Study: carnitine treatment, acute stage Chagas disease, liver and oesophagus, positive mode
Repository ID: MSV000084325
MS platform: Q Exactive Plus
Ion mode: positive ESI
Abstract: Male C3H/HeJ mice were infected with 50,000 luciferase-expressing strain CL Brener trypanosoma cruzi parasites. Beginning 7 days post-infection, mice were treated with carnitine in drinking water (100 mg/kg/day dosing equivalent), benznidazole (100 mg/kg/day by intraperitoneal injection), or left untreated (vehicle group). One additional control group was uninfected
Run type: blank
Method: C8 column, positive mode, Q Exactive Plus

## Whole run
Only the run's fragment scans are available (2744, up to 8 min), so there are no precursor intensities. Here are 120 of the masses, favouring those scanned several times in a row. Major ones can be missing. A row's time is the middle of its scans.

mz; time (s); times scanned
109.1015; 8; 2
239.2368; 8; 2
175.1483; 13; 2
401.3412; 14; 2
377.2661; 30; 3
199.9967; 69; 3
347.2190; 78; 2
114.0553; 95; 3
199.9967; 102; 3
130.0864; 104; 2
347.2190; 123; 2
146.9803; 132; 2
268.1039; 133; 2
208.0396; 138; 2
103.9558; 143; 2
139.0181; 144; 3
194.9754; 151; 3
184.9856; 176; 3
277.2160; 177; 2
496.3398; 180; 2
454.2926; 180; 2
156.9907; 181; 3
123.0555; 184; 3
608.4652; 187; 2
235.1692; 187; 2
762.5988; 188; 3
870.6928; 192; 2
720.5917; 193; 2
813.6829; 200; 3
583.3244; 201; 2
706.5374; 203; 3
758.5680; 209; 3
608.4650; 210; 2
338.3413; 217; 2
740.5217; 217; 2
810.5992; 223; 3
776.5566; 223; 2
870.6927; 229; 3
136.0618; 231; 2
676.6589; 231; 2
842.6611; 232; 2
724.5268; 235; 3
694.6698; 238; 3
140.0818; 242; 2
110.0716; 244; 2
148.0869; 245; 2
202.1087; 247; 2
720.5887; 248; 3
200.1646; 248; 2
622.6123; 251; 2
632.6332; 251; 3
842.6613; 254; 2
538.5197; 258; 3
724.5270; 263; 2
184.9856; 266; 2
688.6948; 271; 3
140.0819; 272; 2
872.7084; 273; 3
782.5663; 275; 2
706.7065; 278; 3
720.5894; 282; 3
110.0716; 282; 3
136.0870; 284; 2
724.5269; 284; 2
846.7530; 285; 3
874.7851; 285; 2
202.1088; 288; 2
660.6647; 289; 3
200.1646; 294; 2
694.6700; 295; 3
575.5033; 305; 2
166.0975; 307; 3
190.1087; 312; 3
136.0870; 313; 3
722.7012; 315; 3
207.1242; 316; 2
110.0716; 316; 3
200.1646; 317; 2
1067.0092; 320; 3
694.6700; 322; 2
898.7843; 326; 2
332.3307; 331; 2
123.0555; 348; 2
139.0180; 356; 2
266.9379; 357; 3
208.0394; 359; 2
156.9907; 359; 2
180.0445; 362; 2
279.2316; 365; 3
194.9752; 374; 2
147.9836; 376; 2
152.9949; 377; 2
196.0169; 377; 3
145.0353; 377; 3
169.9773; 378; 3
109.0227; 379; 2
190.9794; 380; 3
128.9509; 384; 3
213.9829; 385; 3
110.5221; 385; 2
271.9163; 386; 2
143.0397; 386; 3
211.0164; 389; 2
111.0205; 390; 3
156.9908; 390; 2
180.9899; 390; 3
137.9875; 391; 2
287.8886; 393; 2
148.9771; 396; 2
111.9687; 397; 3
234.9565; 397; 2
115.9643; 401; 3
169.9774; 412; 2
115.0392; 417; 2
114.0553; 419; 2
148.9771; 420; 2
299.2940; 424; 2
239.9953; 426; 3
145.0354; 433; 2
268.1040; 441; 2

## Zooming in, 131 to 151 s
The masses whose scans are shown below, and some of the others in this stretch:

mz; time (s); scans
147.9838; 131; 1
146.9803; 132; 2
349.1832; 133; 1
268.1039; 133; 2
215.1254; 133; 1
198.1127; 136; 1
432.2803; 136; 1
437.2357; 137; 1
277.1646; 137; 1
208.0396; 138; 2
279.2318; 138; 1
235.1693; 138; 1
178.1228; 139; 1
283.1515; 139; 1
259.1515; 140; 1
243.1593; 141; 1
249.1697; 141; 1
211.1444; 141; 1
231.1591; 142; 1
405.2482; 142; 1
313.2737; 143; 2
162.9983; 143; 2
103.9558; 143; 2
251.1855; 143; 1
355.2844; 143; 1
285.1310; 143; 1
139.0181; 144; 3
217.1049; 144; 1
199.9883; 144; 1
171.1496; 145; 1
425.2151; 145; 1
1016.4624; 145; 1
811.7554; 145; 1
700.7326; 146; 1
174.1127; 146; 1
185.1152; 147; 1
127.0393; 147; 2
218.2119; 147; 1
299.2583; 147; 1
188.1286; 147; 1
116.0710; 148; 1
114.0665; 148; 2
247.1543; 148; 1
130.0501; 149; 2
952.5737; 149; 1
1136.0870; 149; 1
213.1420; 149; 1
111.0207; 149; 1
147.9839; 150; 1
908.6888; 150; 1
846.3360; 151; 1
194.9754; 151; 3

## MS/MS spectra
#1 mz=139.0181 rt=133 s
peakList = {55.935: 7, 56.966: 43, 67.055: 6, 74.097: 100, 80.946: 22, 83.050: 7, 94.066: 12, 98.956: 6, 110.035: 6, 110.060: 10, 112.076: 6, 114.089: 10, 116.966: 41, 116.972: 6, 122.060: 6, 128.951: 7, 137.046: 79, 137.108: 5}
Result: Reads as inorganic or metal-containing ion. This scan alone may not settle the call. Estimated probability 0.78.

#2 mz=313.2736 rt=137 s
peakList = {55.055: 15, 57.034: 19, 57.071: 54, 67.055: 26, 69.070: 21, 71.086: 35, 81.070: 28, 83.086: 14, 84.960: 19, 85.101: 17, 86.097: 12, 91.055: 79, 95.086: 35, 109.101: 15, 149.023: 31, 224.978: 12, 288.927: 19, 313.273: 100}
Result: Fragments with one fitting formula: 109.101 C8H13+, 95.086 C7H11+, 91.055 C7H7+, 86.097 C5H12N+, 85.101 C6H13+, 83.086 C6H11+, 81.070 C6H9+, 71.086 C5H11+, 69.070 C5H9+, 67.055 C5H7+.

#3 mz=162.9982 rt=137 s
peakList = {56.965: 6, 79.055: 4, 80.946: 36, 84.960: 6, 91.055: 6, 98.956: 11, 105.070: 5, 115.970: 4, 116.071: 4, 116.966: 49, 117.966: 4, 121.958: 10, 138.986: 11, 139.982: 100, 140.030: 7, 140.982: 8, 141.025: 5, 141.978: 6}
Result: Reads as inorganic or metal-containing ion. Estimated probability 0.80.

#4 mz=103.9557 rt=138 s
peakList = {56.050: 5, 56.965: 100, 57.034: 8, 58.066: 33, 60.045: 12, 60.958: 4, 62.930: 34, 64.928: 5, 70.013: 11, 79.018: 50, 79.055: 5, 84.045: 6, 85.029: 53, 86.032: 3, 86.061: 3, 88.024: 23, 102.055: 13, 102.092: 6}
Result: No annotation.

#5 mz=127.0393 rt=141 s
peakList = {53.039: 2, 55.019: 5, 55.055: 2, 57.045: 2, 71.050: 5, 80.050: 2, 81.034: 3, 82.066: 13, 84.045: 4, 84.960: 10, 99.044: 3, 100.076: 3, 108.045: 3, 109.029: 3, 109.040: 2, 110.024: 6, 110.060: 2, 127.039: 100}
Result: Best ion formula, uncertain: C6H7O3+.

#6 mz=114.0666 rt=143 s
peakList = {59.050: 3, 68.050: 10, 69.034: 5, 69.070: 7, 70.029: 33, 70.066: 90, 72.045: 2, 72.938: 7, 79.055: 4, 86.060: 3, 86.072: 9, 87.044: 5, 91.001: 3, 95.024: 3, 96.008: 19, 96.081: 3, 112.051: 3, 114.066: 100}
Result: Ion C4H8N3O+, likely [M+H]+ of C4H7N3O; structure open.

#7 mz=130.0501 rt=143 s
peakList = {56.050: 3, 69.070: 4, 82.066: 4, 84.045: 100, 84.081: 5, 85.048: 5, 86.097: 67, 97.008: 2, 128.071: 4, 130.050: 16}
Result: Likely Pyroglutamic acid, O=C1CCC(C(=O)O)N1 or a close isomer (C5H7NO3, [M+H]+). Estimated probability 0.77. Class: Carboxylic acids and derivatives.
Candidates for C5H7NO3 [M+H]+, with the chance of each: Pyroglutamic acid, O=C1CCC(C(=O)O)N1 (39%); 4-hydroxy-2,3-dihydro-1H-pyrrole-2-carboxylic acid, O=C(O)C1CC(O)=CN1 (3%); other (58%)
Peak assignments: m/z 84.045 C4H6NO+ (CH2O2 lost); m/z 130.050 C5H8NO3+ (precursor)

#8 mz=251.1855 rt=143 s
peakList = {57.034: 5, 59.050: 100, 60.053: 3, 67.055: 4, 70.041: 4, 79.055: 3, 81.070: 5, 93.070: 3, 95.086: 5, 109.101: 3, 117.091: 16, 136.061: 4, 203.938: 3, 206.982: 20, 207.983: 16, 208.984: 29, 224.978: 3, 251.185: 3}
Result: Ion C12H27O5+, likely [M+H]+ of C12H26O5; structure open. Estimated probability 0.89. Class: Organooxygen compounds.
Candidates for C12H26O5 [M+H]+, with the chance of each: Tetrapropylene glycol, CC(O)COC(C)COC(C)COC(C)CO (29%); CC(O)COCC(C)OC(C)COCC(C)O (3%); other (68%)
Peak assignments: m/z 57.034 C3H5O+; m/z 59.050 C3H7O+; m/z 67.055 C5H7+; m/z 81.070 C6H9+; m/z 95.086 C7H11+; m/z 117.091 C6H13O2+; m/z 251.185 C12H27O5+ (precursor)

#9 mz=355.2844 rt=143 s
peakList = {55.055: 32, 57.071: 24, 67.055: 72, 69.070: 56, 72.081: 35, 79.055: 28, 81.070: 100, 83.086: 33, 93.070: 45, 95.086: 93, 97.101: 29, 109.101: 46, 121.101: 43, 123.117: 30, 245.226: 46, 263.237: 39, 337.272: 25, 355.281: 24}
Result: Fragments with one fitting formula: 123.117 C9H15+, 121.101 C9H13+, 109.101 C8H13+, 97.101 C7H13+, 95.086 C7H11+, 93.070 C7H9+, 83.086 C6H11+, 81.070 C6H9+, 79.055 C6H7+, 72.081 C4H10N+, 69.070 C5H9+, 67.055 C5H7+.

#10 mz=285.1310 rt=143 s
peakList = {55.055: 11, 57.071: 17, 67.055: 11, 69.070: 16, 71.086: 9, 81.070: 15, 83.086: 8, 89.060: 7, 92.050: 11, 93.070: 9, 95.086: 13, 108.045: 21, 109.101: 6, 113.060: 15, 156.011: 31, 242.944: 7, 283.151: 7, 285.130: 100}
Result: Best ion formula, uncertain: C12H22NaO6+. This ion alone may not settle the call. Estimated probability 0.84.
Peak assignments: m/z 55.055 C4H7+; m/z 57.071 C4H9+; m/z 67.055 C5H7+; m/z 69.070 C5H9+; m/z 71.086 C5H11+; m/z 81.070 C6H9+; m/z 83.086 C6H11+; m/z 89.060 C4H9O2+; m/z 93.070 C7H9+; m/z 95.086 C7H11+; m/z 109.101 C8H13+; m/z 113.060 C6H9O2+; m/z 285.130 C12H22NaO6+ (precursor)

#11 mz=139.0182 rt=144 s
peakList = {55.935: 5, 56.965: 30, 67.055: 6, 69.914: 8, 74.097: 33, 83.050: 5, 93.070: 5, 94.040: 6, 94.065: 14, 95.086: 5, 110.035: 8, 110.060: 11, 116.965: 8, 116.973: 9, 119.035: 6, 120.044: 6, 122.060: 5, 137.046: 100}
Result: Unknown.

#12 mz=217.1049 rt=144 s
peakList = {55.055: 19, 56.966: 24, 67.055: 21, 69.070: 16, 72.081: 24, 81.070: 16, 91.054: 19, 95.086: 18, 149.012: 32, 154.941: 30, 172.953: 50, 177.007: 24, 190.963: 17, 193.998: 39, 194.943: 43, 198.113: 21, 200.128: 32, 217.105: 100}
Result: Fragments with one fitting formula: 91.054 C7H7+, 81.070 C6H9+, 72.081 C4H10N+, 67.055 C5H7+, 55.055 C4H7+.

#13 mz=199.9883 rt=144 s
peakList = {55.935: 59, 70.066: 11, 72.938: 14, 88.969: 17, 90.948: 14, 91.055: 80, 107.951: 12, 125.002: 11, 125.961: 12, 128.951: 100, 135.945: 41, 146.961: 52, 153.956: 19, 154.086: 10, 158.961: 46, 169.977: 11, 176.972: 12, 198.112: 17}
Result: Probably not a sample metabolite as such: iron adduct ion, FeC5H8N2O3+. Estimated probability 0.96.

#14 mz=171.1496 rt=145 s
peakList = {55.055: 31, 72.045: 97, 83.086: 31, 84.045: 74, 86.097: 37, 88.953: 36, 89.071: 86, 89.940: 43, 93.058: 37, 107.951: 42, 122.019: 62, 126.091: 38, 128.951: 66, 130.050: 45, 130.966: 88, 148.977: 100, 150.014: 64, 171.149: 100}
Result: The ion is C9H19N2O+.

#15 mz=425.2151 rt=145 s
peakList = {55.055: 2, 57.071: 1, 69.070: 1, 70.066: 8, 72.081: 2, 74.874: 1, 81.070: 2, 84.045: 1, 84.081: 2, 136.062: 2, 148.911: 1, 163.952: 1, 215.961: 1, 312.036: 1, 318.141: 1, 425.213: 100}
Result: Fragments with one fitting formula: 136.062 C5H6N5+, 84.081 C5H10N+, 84.045 C4H6NO+, 81.070 C6H9+, 72.081 C4H10N+, 70.066 C4H8N+, 69.070 C5H9+.

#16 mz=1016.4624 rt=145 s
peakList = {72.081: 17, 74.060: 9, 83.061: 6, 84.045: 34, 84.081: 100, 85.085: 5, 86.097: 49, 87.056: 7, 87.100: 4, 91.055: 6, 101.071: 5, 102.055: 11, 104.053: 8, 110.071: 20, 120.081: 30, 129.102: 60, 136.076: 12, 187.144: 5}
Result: Fragments with one fitting formula: 136.076 C8H10NO+, 129.102 C6H13N2O+, 120.081 C8H10N+, 110.071 C5H8N3+, 102.055 C4H8NO2+, 91.055 C7H7+, 87.056 C3H7N2O+, 86.097 C5H12N+, 84.081 C5H10N+, 84.045 C4H6NO+, 83.061 C4H7N2+, 74.060 C3H8NO+, 72.081 C4H10N+.

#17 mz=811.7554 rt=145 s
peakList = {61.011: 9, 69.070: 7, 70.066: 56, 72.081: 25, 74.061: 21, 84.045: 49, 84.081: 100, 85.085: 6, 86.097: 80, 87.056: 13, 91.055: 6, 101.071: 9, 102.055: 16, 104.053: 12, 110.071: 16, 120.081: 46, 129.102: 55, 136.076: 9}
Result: Fragments with one fitting formula: 136.076 C8H10NO+, 129.102 C6H13N2O+, 120.081 C8H10N+, 110.071 C5H8N3+, 102.055 C4H8NO2+, 101.071 C4H9N2O+, 91.055 C7H7+, 87.056 C3H7N2O+, 86.097 C5H12N+, 84.081 C5H10N+, 84.045 C4H6NO+, 74.061 C3H8NO+, 72.081 C4H10N+, 70.066 C4H8N+, 69.070 C5H9+.

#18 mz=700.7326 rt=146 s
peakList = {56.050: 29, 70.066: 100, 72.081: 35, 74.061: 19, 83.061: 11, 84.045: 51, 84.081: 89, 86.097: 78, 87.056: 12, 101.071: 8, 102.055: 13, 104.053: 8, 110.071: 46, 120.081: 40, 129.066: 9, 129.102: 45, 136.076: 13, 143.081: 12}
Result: Candidate ion formulas, none certain: C48H94NO+, score 0.77. Fragments with one fitting formula: 136.076 C8H10NO+, 120.081 C8H10N+, 86.097 C5H12N+, 84.081 C5H10N+, 84.045 C4H6NO+, 74.061 C3H8NO+, 72.081 C4H10N+, 70.066 C4H8N+.

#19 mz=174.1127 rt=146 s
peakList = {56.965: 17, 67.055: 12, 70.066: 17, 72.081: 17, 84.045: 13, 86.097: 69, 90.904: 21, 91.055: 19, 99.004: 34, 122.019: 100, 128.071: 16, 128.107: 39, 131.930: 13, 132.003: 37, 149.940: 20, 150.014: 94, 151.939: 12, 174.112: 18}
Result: Ion C8H16NO3+, likely [M+H]+ of C8H15NO3; structure open. Some main peaks are unassigned, so the spectrum may be mixed.

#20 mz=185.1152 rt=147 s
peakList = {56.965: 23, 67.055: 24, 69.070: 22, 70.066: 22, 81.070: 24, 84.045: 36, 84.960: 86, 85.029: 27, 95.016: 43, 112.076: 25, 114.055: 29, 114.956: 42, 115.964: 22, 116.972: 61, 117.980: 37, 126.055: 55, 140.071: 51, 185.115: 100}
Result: Fragments with one fitting formula: 140.071 C7H10NO2+, 126.055 C6H8NO2+, 114.055 C5H8NO2+, 112.076 C6H10NO+.

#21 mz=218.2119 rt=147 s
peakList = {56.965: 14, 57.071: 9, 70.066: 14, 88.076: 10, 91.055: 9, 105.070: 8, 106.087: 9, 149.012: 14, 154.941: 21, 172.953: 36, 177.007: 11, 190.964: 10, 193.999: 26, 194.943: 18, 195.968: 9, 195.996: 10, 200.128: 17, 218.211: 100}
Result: Best ion formula, uncertain: C12H28NO2+. This scan alone may not settle the call. Some main peaks are unassigned, so the spectrum may be mixed.

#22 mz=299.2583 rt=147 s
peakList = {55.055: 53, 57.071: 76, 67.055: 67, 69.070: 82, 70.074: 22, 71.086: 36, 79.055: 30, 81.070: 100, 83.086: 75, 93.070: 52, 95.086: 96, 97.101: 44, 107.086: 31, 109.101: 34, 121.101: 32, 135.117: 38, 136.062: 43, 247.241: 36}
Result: Fragments with one fitting formula: 109.101 C8H13+, 97.101 C7H13+, 95.086 C7H11+, 93.070 C7H9+, 83.086 C6H11+, 81.070 C6H9+, 79.055 C6H7+, 71.086 C5H11+, 69.070 C5H9+, 67.055 C5H7+.

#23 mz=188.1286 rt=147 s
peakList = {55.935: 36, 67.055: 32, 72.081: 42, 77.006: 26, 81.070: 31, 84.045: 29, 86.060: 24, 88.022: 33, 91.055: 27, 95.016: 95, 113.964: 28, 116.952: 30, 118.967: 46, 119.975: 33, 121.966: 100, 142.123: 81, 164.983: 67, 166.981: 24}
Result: Ion C9H18NO3+, likely [M+H]+ of C9H17NO3; structure open. Some main peaks are unassigned, so the spectrum may be mixed.

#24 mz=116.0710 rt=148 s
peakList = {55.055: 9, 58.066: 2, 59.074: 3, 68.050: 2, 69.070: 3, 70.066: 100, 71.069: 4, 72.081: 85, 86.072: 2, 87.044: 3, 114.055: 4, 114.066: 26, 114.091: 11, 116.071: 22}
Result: [M+H]+ of C5H9NO2; best candidate, uncertain: Proline, O=C(O)C1CCCN1. Estimated probability 0.68. Class: Carboxylic acids and derivatives.
Candidates for C5H9NO2 [M+H]+, with the chance of each: Proline, O=C(O)C1CCCN1 (68%); 2-imino-3-methylbutanoic acid, CC(C)C(=N)C(=O)O (4%); 2-(prop-1-enylamino)acetic acid, CC=CNCC(=O)O (3%); other (25%)
Peak assignments: m/z 55.055 C4H7+ (CH3NO2 lost); m/z 70.066 C4H8N+ (CH2O2 lost); m/z 72.081 C4H10N+ (CO2 lost); m/z 116.071 C5H10NO2+ (precursor)

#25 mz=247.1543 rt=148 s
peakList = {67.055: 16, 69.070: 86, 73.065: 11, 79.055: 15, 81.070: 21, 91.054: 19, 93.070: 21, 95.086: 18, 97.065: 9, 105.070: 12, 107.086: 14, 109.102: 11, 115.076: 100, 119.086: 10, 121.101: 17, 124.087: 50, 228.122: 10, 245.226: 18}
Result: Best ion formula, uncertain: C12H23O5+. This ion alone may not settle the call. Estimated probability 0.82.
Peak assignments: m/z 67.055 C5H7+; m/z 69.070 C5H9+; m/z 73.065 C4H9O+; m/z 79.055 C6H7+; m/z 81.070 C6H9+; m/z 91.054 C7H7+; m/z 93.070 C7H9+; m/z 95.086 C7H11+; m/z 97.065 C6H9O+; m/z 105.070 C8H9+; m/z 107.086 C8H11+; m/z 109.102 C8H13+; m/z 115.076 C6H11O2+; m/z 119.086 C9H11+; m/z 121.101 C9H13+

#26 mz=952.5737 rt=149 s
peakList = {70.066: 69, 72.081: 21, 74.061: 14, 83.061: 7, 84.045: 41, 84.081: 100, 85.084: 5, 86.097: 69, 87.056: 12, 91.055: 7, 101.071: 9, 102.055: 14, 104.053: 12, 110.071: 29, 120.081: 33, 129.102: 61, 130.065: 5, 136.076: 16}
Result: Fragments with one fitting formula: 136.076 C8H10NO+, 130.065 C9H8N+, 129.102 C6H13N2O+, 120.081 C8H10N+, 110.071 C5H8N3+, 102.055 C4H8NO2+, 101.071 C4H9N2O+, 91.055 C7H7+, 87.056 C3H7N2O+, 86.097 C5H12N+, 84.081 C5H10N+, 84.045 C4H6NO+, 83.061 C4H7N2+, 74.061 C3H8NO+, 72.081 C4H10N+, 70.066 C4H8N+.

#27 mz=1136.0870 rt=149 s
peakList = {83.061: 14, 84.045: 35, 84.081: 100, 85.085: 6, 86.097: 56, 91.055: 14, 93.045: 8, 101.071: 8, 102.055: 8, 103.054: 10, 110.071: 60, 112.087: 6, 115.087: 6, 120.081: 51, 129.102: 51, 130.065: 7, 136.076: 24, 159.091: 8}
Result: Fragments with one fitting formula: 136.076 C8H10NO+, 130.065 C9H8N+, 129.102 C6H13N2O+, 120.081 C8H10N+, 115.087 C5H11N2O+, 112.087 C5H10N3+, 110.071 C5H8N3+, 103.054 C8H7+, 102.055 C4H8NO2+, 101.071 C4H9N2O+, 93.045 C5H5N2+, 91.055 C7H7+, 86.097 C5H12N+, 84.081 C5H10N+, 84.045 C4H6NO+, 83.061 C4H7N2+.

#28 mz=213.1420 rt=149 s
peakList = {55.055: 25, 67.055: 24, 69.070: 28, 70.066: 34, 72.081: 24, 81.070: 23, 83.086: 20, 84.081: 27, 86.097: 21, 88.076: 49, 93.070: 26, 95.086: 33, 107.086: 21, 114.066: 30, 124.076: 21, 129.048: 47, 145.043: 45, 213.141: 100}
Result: Fragments with one fitting formula: 107.086 C8H11+, 95.086 C7H11+, 93.070 C7H9+, 86.097 C5H12N+, 84.081 C5H10N+, 83.086 C6H11+, 81.070 C6H9+, 72.081 C4H10N+, 70.066 C4H8N+, 69.070 C5H9+, 67.055 C5H7+, 55.055 C4H7+.

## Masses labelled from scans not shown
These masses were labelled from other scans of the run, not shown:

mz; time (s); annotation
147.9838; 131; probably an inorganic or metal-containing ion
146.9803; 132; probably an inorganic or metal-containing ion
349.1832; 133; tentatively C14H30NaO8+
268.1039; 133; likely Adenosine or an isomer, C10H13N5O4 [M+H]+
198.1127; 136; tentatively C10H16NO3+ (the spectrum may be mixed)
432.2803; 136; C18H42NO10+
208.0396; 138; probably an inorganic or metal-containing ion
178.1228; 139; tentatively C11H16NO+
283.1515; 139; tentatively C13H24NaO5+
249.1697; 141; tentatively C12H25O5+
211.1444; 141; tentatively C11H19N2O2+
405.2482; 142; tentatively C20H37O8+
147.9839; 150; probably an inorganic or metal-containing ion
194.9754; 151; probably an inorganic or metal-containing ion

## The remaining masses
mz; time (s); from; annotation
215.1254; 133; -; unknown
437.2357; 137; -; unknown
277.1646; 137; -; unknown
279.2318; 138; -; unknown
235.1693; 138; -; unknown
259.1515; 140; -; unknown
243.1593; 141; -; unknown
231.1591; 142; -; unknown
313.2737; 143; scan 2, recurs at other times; unknown (perhaps background, or a peak's tail)
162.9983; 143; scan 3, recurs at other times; probably an inorganic or metal-containing ion (perhaps background, or a peak's tail)
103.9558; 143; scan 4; unknown
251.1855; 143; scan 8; probably C12H26O5 [M+H]+
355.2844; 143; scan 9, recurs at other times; unknown (perhaps background, or a peak's tail)
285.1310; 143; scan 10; tentatively C12H22NaO6+
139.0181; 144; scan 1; probably an inorganic or metal-containing ion
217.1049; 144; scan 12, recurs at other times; unknown (perhaps background, or a peak's tail)
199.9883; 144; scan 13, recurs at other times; probably an iron adduct ion (perhaps background, or a peak's tail)
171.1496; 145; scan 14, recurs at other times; probably C9H19N2O+ (perhaps background, or a peak's tail)
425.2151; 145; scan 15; unknown
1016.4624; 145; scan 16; unknown
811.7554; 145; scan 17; unknown
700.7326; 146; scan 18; unknown
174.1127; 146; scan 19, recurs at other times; probably C8H15NO3 [M+H]+ (the spectrum may be mixed) (perhaps background, or a peak's tail)
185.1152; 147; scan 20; unknown
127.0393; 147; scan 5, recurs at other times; tentatively C6H7O3+ (perhaps background, or a peak's tail)
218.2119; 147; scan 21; tentatively C12H28NO2+ (the spectrum may be mixed)
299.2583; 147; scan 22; unknown
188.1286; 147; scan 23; probably C9H17NO3 [M+H]+ (the spectrum may be mixed)
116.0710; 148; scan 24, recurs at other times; tentatively Proline, C5H9NO2 [M+H]+ (perhaps background, or a peak's tail)
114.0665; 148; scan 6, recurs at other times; probably C4H7N3O [M+H]+ (perhaps background, or a peak's tail)
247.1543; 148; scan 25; tentatively C12H23O5+
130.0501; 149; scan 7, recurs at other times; likely Pyroglutamic acid or an isomer, C5H7NO3 [M+H]+ (perhaps background, or a peak's tail)
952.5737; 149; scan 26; unknown
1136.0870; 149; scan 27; unknown
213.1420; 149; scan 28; unknown
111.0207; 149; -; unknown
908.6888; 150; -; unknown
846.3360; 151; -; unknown